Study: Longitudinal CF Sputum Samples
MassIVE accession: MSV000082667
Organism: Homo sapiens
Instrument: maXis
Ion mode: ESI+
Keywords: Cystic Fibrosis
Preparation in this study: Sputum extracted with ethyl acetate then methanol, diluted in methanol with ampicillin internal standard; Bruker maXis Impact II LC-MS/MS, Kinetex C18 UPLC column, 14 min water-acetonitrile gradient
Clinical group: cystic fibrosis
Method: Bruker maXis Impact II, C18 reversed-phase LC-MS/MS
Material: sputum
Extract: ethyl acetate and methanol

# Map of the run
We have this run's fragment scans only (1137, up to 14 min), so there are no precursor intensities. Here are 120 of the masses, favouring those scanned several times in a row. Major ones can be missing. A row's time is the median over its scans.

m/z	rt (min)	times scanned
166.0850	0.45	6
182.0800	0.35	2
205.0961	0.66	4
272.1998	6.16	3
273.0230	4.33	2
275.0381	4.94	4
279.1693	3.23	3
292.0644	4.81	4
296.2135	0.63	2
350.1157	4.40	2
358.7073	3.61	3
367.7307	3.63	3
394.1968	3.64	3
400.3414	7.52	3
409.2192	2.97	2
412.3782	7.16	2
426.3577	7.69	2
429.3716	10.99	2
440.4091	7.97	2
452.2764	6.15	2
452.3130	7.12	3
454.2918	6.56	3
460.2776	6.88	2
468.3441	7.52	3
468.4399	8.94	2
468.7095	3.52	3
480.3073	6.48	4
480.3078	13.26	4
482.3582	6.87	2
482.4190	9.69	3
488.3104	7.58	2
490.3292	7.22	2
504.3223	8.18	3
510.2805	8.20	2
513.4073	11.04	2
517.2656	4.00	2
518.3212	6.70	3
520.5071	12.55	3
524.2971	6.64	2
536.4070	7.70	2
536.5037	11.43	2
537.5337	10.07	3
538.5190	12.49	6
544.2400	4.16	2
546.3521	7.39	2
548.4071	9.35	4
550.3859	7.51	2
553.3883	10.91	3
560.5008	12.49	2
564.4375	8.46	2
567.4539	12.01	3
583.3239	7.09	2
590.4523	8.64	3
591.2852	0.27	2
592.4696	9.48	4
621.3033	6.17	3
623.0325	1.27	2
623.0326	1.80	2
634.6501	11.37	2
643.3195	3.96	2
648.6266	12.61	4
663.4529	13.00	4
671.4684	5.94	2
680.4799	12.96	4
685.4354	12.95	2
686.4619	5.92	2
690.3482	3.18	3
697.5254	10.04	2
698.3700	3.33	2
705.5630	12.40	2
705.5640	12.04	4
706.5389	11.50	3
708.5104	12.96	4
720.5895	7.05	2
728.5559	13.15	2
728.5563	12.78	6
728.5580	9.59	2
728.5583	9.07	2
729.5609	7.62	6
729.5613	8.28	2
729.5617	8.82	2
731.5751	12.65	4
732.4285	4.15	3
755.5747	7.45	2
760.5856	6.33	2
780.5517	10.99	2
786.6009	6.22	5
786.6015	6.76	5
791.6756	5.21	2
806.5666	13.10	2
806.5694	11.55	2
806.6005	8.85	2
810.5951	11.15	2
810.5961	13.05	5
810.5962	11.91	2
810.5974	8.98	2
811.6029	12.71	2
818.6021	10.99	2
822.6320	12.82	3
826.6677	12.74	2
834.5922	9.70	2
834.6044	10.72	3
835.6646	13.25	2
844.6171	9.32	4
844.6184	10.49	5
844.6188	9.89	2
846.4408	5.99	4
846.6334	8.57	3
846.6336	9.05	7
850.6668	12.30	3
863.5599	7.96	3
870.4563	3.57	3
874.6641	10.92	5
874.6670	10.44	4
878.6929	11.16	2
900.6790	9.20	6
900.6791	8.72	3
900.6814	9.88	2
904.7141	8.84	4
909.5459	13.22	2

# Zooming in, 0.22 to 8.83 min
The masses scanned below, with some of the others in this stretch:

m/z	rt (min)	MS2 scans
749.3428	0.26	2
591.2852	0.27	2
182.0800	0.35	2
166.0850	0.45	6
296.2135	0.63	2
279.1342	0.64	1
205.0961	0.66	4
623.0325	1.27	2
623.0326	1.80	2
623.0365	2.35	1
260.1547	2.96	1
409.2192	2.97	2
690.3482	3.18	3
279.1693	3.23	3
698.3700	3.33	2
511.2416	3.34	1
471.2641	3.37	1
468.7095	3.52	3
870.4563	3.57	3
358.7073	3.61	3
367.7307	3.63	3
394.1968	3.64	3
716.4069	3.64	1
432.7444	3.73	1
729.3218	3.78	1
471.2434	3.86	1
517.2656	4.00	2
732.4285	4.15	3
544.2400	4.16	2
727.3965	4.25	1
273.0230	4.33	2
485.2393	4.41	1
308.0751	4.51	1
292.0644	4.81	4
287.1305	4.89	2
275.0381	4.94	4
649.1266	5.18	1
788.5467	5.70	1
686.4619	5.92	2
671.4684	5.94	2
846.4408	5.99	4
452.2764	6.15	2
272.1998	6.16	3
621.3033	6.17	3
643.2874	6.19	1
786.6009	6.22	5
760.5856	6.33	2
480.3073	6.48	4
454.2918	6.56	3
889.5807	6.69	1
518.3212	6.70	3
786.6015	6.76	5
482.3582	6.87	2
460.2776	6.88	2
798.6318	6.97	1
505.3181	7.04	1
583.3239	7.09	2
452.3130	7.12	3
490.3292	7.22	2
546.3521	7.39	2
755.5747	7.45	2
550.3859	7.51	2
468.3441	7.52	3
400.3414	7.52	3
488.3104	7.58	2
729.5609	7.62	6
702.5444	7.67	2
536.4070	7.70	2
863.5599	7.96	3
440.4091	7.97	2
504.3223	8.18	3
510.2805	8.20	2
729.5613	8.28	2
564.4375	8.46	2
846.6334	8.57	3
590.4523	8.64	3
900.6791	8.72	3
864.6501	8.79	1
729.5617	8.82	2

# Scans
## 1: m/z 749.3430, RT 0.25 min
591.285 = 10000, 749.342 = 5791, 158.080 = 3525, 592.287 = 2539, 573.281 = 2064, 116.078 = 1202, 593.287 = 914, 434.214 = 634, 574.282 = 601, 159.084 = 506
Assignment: Formula: undetermined. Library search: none.

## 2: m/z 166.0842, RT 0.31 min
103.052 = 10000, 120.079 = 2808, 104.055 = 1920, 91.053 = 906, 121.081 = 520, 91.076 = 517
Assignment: [M+H]+ of C9H11NO2; best candidate, uncertain: Phenylalanine, NC(Cc1ccccc1)C(=O)O. A better scan would help confirm this.
Ranked candidates for C9H11NO2 [M+H]+: Phenylalanine, NC(Cc1ccccc1)C(=O)O: 60% | none of these: 40%
Annotated peaks: m/z 91.053 C7H7+ loss of C2H5NO2 | m/z 103.052 C8H7+ loss of CH5NO2 | m/z 120.079 C8H10N+ loss of CH2O2

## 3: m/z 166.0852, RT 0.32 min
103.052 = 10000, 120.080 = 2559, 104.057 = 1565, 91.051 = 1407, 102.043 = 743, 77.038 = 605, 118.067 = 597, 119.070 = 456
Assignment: [M+H]+ of C9H11NO2; best candidate, uncertain: Phenylalanine, NC(Cc1ccccc1)C(=O)O.
Ranked candidates for C9H11NO2 [M+H]+: Phenylalanine, NC(Cc1ccccc1)C(=O)O: 68% | none of these: 32%
Annotated peaks: m/z 77.038 C6H5+ loss of C3H7NO2 | m/z 103.052 C8H7+ loss of CH5NO2 | m/z 120.080 C8H10N+ loss of CH2O2

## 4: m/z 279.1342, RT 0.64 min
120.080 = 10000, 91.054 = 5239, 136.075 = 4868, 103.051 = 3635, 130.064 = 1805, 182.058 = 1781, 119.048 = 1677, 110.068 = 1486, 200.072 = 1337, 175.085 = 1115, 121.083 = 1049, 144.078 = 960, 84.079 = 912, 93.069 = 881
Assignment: Fragments with one fitting formula: 130.064 C9H8N+, 120.080 C8H10N+, 93.069 C7H9+, 91.054 C7H7+. Commonly read as 130.064 (indole methylene), 120.080 (phenylalanine immonium), 91.054 (benzyl or tropylium), though other structures fit. Formula: undetermined. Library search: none.

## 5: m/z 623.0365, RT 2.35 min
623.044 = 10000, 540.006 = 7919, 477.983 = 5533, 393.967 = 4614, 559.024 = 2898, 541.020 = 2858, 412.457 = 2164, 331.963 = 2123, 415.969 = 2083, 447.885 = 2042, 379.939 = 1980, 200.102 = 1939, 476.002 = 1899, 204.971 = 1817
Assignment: Formula: undetermined. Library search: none.

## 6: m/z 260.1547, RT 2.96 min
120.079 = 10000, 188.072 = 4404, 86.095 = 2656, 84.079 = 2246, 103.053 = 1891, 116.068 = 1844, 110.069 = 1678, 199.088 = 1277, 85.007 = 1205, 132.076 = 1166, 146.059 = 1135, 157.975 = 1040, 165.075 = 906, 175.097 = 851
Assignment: Fragments with one fitting formula: 86.095 C5H12N+. Commonly read as 86.095 (leucine or isoleucine immonium), though other structures fit. Formula: undetermined. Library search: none.

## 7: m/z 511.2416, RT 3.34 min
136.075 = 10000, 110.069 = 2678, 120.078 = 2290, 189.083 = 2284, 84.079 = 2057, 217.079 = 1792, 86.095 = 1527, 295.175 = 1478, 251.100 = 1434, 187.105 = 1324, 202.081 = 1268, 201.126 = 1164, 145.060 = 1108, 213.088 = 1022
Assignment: Fragments with one fitting formula: 86.095 C5H12N+, 84.079 C5H10N+. Commonly read as 86.095 (leucine or isoleucine immonium), 84.079 (lysine or pipecolate immonium), though other structures fit. Formula: undetermined. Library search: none.

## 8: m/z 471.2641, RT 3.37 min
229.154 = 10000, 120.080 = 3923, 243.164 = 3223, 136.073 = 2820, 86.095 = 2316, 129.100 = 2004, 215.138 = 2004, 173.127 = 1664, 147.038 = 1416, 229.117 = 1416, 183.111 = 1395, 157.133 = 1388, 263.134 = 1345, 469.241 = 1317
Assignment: Fragments with one fitting formula: 157.133 C8H17N2O+, 120.080 C8H10N+, 86.095 C5H12N+. Commonly read as 120.080 (phenylalanine immonium), 86.095 (leucine or isoleucine immonium), though other structures fit. Formula: undetermined. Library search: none.

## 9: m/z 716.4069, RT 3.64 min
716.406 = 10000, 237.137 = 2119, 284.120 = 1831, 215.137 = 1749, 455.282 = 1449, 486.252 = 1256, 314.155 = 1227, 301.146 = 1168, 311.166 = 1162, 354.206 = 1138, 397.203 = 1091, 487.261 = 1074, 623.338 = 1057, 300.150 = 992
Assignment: Tentative composition C32H55N9NaO8+. This ion alone may not settle the call.
Annotated peaks: m/z 237.137 C16H17N2+ | m/z 716.406 precursor

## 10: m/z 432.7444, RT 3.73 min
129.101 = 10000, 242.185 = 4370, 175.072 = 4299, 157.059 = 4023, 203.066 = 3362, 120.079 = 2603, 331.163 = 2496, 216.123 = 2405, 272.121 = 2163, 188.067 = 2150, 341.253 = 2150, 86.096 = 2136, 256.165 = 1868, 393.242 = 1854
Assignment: Fragments with one fitting formula: 86.096 C5H12N+. Commonly read as 86.096 (leucine or isoleucine immonium), though other structures fit. Formula: undetermined. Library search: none.

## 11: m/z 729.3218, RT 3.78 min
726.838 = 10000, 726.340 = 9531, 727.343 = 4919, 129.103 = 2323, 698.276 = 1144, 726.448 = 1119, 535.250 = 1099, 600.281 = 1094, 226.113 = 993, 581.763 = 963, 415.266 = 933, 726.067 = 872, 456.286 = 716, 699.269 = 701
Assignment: Neutral losses: CH5N to 698.276, C5H7NO3 to 600.281. Formula: undetermined. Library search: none.

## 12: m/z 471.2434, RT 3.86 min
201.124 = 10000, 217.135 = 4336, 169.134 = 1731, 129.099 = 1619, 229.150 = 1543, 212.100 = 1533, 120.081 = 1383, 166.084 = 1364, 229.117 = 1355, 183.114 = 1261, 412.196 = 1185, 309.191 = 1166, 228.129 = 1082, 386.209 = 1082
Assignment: Neutral losses: C6H10O5 to 309.191. Fragments with one fitting formula: 120.081 C8H10N+. Formula: undetermined. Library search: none.

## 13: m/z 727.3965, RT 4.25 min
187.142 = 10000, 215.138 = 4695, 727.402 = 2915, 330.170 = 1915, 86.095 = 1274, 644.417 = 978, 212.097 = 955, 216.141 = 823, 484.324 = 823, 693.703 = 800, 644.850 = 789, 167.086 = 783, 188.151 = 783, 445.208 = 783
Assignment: Fragments with one fitting formula: 86.095 C5H12N+. Formula: undetermined. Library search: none.

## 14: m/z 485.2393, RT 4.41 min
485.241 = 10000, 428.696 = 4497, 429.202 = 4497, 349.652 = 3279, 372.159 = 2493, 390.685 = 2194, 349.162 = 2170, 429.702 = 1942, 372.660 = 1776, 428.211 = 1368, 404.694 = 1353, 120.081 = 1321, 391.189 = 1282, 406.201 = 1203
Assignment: Fragments with one fitting formula: 120.081 C8H10N+. Commonly read as 120.081 (phenylalanine immonium), though other structures fit. Formula: undetermined. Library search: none.

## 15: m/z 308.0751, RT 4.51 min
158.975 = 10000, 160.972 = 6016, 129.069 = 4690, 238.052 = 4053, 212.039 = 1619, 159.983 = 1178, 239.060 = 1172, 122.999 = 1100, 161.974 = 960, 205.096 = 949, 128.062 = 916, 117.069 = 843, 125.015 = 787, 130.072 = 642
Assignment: Fragments with one fitting formula: 129.069 C10H9+. Formula: undetermined. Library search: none.

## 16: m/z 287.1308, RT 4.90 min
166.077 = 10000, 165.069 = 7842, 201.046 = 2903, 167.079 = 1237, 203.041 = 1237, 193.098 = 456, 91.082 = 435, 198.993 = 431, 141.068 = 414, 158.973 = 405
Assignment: [M+H]+ of C17H19ClN2, probably 1-[(4-Chlorophenyl)phenylmethyl]piperazine, Clc1ccc(C(c2ccccc2)N2CCNCC2)cc1. Class: Benzene and substituted derivatives.
Ranked candidates for C17H19ClN2 [M+H]+: 1-[(4-Chlorophenyl)phenylmethyl]piperazine, Clc1ccc(C(c2ccccc2)N2CCNCC2)cc1: 85% | none of these: 15%
Annotated peaks: m/z 141.068 C11H9+ loss of C6H11ClN2 | m/z 165.069 C13H9+ loss of C4H11ClN2 | m/z 193.098 C15H13+ loss of C2H7ClN2 | m/z 201.046 C13H10Cl+ (piece *C(c1ccccc1)c1ccc(Cl)cc1)

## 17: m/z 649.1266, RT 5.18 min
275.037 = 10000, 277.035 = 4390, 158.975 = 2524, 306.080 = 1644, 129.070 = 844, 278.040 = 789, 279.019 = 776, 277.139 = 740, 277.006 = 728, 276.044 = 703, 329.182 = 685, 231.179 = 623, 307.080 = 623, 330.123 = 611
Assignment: Fragments with one fitting formula: 129.070 C10H9+. Formula: undetermined. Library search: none.

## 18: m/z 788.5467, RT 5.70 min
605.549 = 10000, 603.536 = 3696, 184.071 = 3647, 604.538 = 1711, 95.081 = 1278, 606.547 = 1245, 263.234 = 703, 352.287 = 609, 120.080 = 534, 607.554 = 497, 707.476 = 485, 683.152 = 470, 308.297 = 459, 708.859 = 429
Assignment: Probably PS 36:2, C42H78NO10P, as [M+H]+.
Annotated peaks: m/z 120.080 C8H10N+ | m/z 263.234 C18H31O+ | m/z 605.549 C39H73O4+ loss of C3H6NO6P | m/z 707.476 C37H72O10P+ loss of C5H7N

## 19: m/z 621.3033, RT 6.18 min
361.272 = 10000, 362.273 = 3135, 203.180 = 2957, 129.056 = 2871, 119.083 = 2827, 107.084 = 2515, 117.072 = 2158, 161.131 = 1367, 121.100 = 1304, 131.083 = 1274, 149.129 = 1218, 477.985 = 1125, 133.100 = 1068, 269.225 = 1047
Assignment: Probably LPI 20:4, C29H49O12P, as [M+H]+.
Annotated peaks: m/z 107.084 C8H11+ | m/z 121.100 C9H13+ | m/z 131.083 C10H11+ | m/z 133.100 C10H13+ | m/z 161.131 C12H17+ | m/z 269.225 C20H29+ | m/z 361.272 C23H37O3+

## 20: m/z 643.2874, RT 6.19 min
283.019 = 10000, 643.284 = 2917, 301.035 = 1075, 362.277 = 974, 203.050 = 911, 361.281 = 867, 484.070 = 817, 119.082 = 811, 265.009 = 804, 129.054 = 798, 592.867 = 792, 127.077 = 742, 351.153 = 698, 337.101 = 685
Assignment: Elutes with scan 19, and together they fit one molecule, C29H49O12P, as [M+H]+ there and [M+Na]+ here. Tentatively the lipid LPI 20:4 (C29H49O12P, [M+Na]+). A better scan would help confirm this.
Annotated peaks: m/z 129.054 C6H9O3+ | m/z 203.050 C6H12NaO6+ | m/z 643.284 precursor

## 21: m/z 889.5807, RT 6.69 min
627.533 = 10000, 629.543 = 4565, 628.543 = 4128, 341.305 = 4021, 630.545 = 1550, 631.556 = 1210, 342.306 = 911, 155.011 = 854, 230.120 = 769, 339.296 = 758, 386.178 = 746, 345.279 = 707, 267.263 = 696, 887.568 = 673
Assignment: Probably PI 38:3, C47H85O13P, as [M+H]+.
Annotated peaks: m/z 341.305 C21H41O3+ | m/z 345.279 C23H37O2+ | m/z 627.533 C41H71O4+ | m/z 629.543 C41H73O4+

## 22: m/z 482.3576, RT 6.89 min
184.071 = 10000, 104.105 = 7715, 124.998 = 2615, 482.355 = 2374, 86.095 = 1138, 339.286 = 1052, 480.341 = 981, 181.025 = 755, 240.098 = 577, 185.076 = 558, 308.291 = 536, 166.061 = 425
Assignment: Probably LPC O-16:0, C24H52NO6P, as [M+H]+.
Annotated peaks: m/z 86.095 C5H12N+ | m/z 124.998 C2H6O4P+ | m/z 166.061 C5H13NO3P+ | m/z 181.025 C5H10O5P+ | m/z 240.098 C8H19NO5P+ | m/z 339.286 C21H39O3+ | m/z 482.355 precursor

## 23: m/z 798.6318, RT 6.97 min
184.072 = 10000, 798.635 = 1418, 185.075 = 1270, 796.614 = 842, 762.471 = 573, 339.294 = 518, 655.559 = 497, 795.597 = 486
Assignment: Tentative composition C46H89NO7P+.
Annotated peaks: m/z 655.559 C43H75O4+ | m/z 798.635 precursor

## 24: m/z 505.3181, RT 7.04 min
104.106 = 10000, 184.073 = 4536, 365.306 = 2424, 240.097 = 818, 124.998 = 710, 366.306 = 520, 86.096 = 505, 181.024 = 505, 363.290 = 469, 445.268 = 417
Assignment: Fragments with one fitting formula: 104.106 C5H14NO+, 86.096 C5H12N+. Commonly read as 104.106 (choline), though other structures fit. Formula: undetermined. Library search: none.

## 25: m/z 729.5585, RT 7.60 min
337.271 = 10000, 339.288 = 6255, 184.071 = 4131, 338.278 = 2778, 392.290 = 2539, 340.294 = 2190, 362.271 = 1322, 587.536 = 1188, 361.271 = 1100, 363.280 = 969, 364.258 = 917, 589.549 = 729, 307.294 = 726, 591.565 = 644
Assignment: Tentative composition C41H79NO7P+. Class: Glycerophospholipids. The selected precursor is its M+1 isotope peak.

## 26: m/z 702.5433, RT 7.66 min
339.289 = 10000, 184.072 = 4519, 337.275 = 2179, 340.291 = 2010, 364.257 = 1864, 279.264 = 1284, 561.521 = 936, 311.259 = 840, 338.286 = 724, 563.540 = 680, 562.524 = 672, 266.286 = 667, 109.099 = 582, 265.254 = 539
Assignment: The ion is C39H77NO7P+. A better scan would help confirm this.
Annotated peaks: m/z 109.099 C8H13+ | m/z 279.264 C19H35O+ | m/z 339.289 C21H39O3+ | m/z 364.257 C18H39NO4P+ | m/z 561.521 C37H69O3+ loss of C2H8NO4P | m/z 562.524 C33H73NO3P+ loss of C6H4O4 | m/z 563.540 C37H71O3+ loss of C2H6NO4P

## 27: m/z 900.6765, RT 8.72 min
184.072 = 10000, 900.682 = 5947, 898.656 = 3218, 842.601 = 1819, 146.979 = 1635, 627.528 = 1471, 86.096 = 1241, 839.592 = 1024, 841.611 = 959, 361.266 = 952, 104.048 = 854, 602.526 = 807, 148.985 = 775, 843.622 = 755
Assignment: Tentatively the lipid PC O-46:8 (C54H94NO7P, [M+H]+). A better scan would help confirm this.
Annotated peaks: m/z 86.096 C5H12N+ | m/z 104.048 C7H6N+ | m/z 627.528 C41H71O4+ | m/z 841.611 C51H86O7P+ loss of C3H9N | m/z 842.601 C50H85NO7P+ loss of C4H10 | m/z 843.622 C51H88O7P+ loss of C3H7N | m/z 900.682 precursor

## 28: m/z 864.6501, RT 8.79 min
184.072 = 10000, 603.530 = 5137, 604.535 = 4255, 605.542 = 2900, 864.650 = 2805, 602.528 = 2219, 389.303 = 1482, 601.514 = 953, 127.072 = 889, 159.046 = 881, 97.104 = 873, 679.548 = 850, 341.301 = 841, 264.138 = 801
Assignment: C50H91NO8P+; most likely C50H90NO8P as [M+H]+. No structure assigned. Class: Glycerophospholipids. A better scan would help confirm this.
Annotated peaks: m/z 264.138 C18H18NO+ | m/z 341.301 C21H41O3+ | m/z 389.303 C25H41O3+ | m/z 601.514 C39H69O4+ | m/z 603.530 C39H71O4+ | m/z 604.535 C35H75NO4P+ | m/z 864.650 precursor

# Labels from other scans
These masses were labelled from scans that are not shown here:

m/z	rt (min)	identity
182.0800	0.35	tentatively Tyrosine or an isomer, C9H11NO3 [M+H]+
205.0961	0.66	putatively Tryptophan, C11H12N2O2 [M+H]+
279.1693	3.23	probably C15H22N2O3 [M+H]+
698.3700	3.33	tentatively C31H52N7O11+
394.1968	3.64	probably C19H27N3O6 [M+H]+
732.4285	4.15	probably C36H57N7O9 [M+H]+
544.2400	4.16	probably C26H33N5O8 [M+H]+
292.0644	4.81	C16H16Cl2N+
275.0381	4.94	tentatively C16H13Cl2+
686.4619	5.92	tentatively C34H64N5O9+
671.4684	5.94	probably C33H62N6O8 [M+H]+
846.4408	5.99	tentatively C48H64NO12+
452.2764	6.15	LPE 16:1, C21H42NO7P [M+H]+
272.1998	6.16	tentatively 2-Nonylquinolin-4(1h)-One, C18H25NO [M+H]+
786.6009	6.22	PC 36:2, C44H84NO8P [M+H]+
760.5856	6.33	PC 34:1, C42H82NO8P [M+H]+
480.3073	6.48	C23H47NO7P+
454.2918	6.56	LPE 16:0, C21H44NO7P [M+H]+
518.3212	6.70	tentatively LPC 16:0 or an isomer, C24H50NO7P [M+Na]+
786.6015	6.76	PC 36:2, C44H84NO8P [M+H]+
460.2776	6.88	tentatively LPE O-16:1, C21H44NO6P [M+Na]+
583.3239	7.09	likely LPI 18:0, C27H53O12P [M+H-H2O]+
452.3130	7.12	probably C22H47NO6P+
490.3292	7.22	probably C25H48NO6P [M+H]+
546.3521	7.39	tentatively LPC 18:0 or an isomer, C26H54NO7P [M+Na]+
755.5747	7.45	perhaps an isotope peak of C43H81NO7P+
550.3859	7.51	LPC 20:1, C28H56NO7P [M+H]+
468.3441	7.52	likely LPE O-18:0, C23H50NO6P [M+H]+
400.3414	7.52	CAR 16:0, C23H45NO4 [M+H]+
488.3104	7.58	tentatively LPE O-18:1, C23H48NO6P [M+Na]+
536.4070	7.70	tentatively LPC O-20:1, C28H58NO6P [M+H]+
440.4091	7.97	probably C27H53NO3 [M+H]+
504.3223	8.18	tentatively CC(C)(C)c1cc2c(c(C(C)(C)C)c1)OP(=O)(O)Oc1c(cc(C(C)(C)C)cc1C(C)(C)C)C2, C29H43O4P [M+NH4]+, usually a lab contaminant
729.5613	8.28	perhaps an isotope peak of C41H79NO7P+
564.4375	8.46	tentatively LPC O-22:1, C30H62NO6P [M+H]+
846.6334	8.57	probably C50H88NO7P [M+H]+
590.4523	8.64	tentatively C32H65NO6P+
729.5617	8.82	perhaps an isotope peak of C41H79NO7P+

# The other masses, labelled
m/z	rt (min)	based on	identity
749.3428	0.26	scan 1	unknown
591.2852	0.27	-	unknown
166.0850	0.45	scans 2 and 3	tentatively Phenylalanine, C9H11NO2 [M+H]+
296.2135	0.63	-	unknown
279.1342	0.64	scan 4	unknown
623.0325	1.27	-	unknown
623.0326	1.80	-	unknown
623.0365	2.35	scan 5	unknown
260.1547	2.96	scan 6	unknown
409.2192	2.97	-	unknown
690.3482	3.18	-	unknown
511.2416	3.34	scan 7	unknown
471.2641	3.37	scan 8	unknown
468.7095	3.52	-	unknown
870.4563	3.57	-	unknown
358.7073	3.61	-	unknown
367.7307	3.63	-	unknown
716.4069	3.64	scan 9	tentatively C32H55N9NaO8+
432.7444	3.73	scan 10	unknown
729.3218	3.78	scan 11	unknown
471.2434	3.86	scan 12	unknown
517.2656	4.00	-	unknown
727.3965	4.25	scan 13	unknown
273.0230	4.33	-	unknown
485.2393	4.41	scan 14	unknown
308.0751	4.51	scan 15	unknown
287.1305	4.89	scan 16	likely 1-[(4-Chlorophenyl)phenylmethyl]piperazine, C17H19ClN2 [M+H]+
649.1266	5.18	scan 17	unknown
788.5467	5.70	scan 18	likely PS 36:2, C42H78NO10P [M+H]+
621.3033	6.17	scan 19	likely LPI 20:4, C29H49O12P [M+H]+
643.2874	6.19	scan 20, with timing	probably [M+Na]+ of the molecule that gives 621.3033 (likely LPI 20:4)
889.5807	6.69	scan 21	likely PI 38:3, C47H85O13P [M+H]+
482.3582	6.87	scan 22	likely LPC O-16:0, C24H52NO6P [M+H]+
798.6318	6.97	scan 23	tentatively C46H89NO7P+
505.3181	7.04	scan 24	unknown
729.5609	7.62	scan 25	perhaps an isotope peak of C41H79NO7P+
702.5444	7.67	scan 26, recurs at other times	probably C39H77NO7P+ (perhaps background, or a peak's tail)
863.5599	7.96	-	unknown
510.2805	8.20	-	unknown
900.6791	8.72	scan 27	tentatively PC O-46:8, C54H94NO7P [M+H]+
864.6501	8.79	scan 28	probably C50H90NO8P [M+H]+

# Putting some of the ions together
- At 6.17 min, 2 masses probably come from one molecule, likely LPI 20:4 (C29H49O12P): 621.3033 [M+H]+ and 643.2874 [M+Na]+.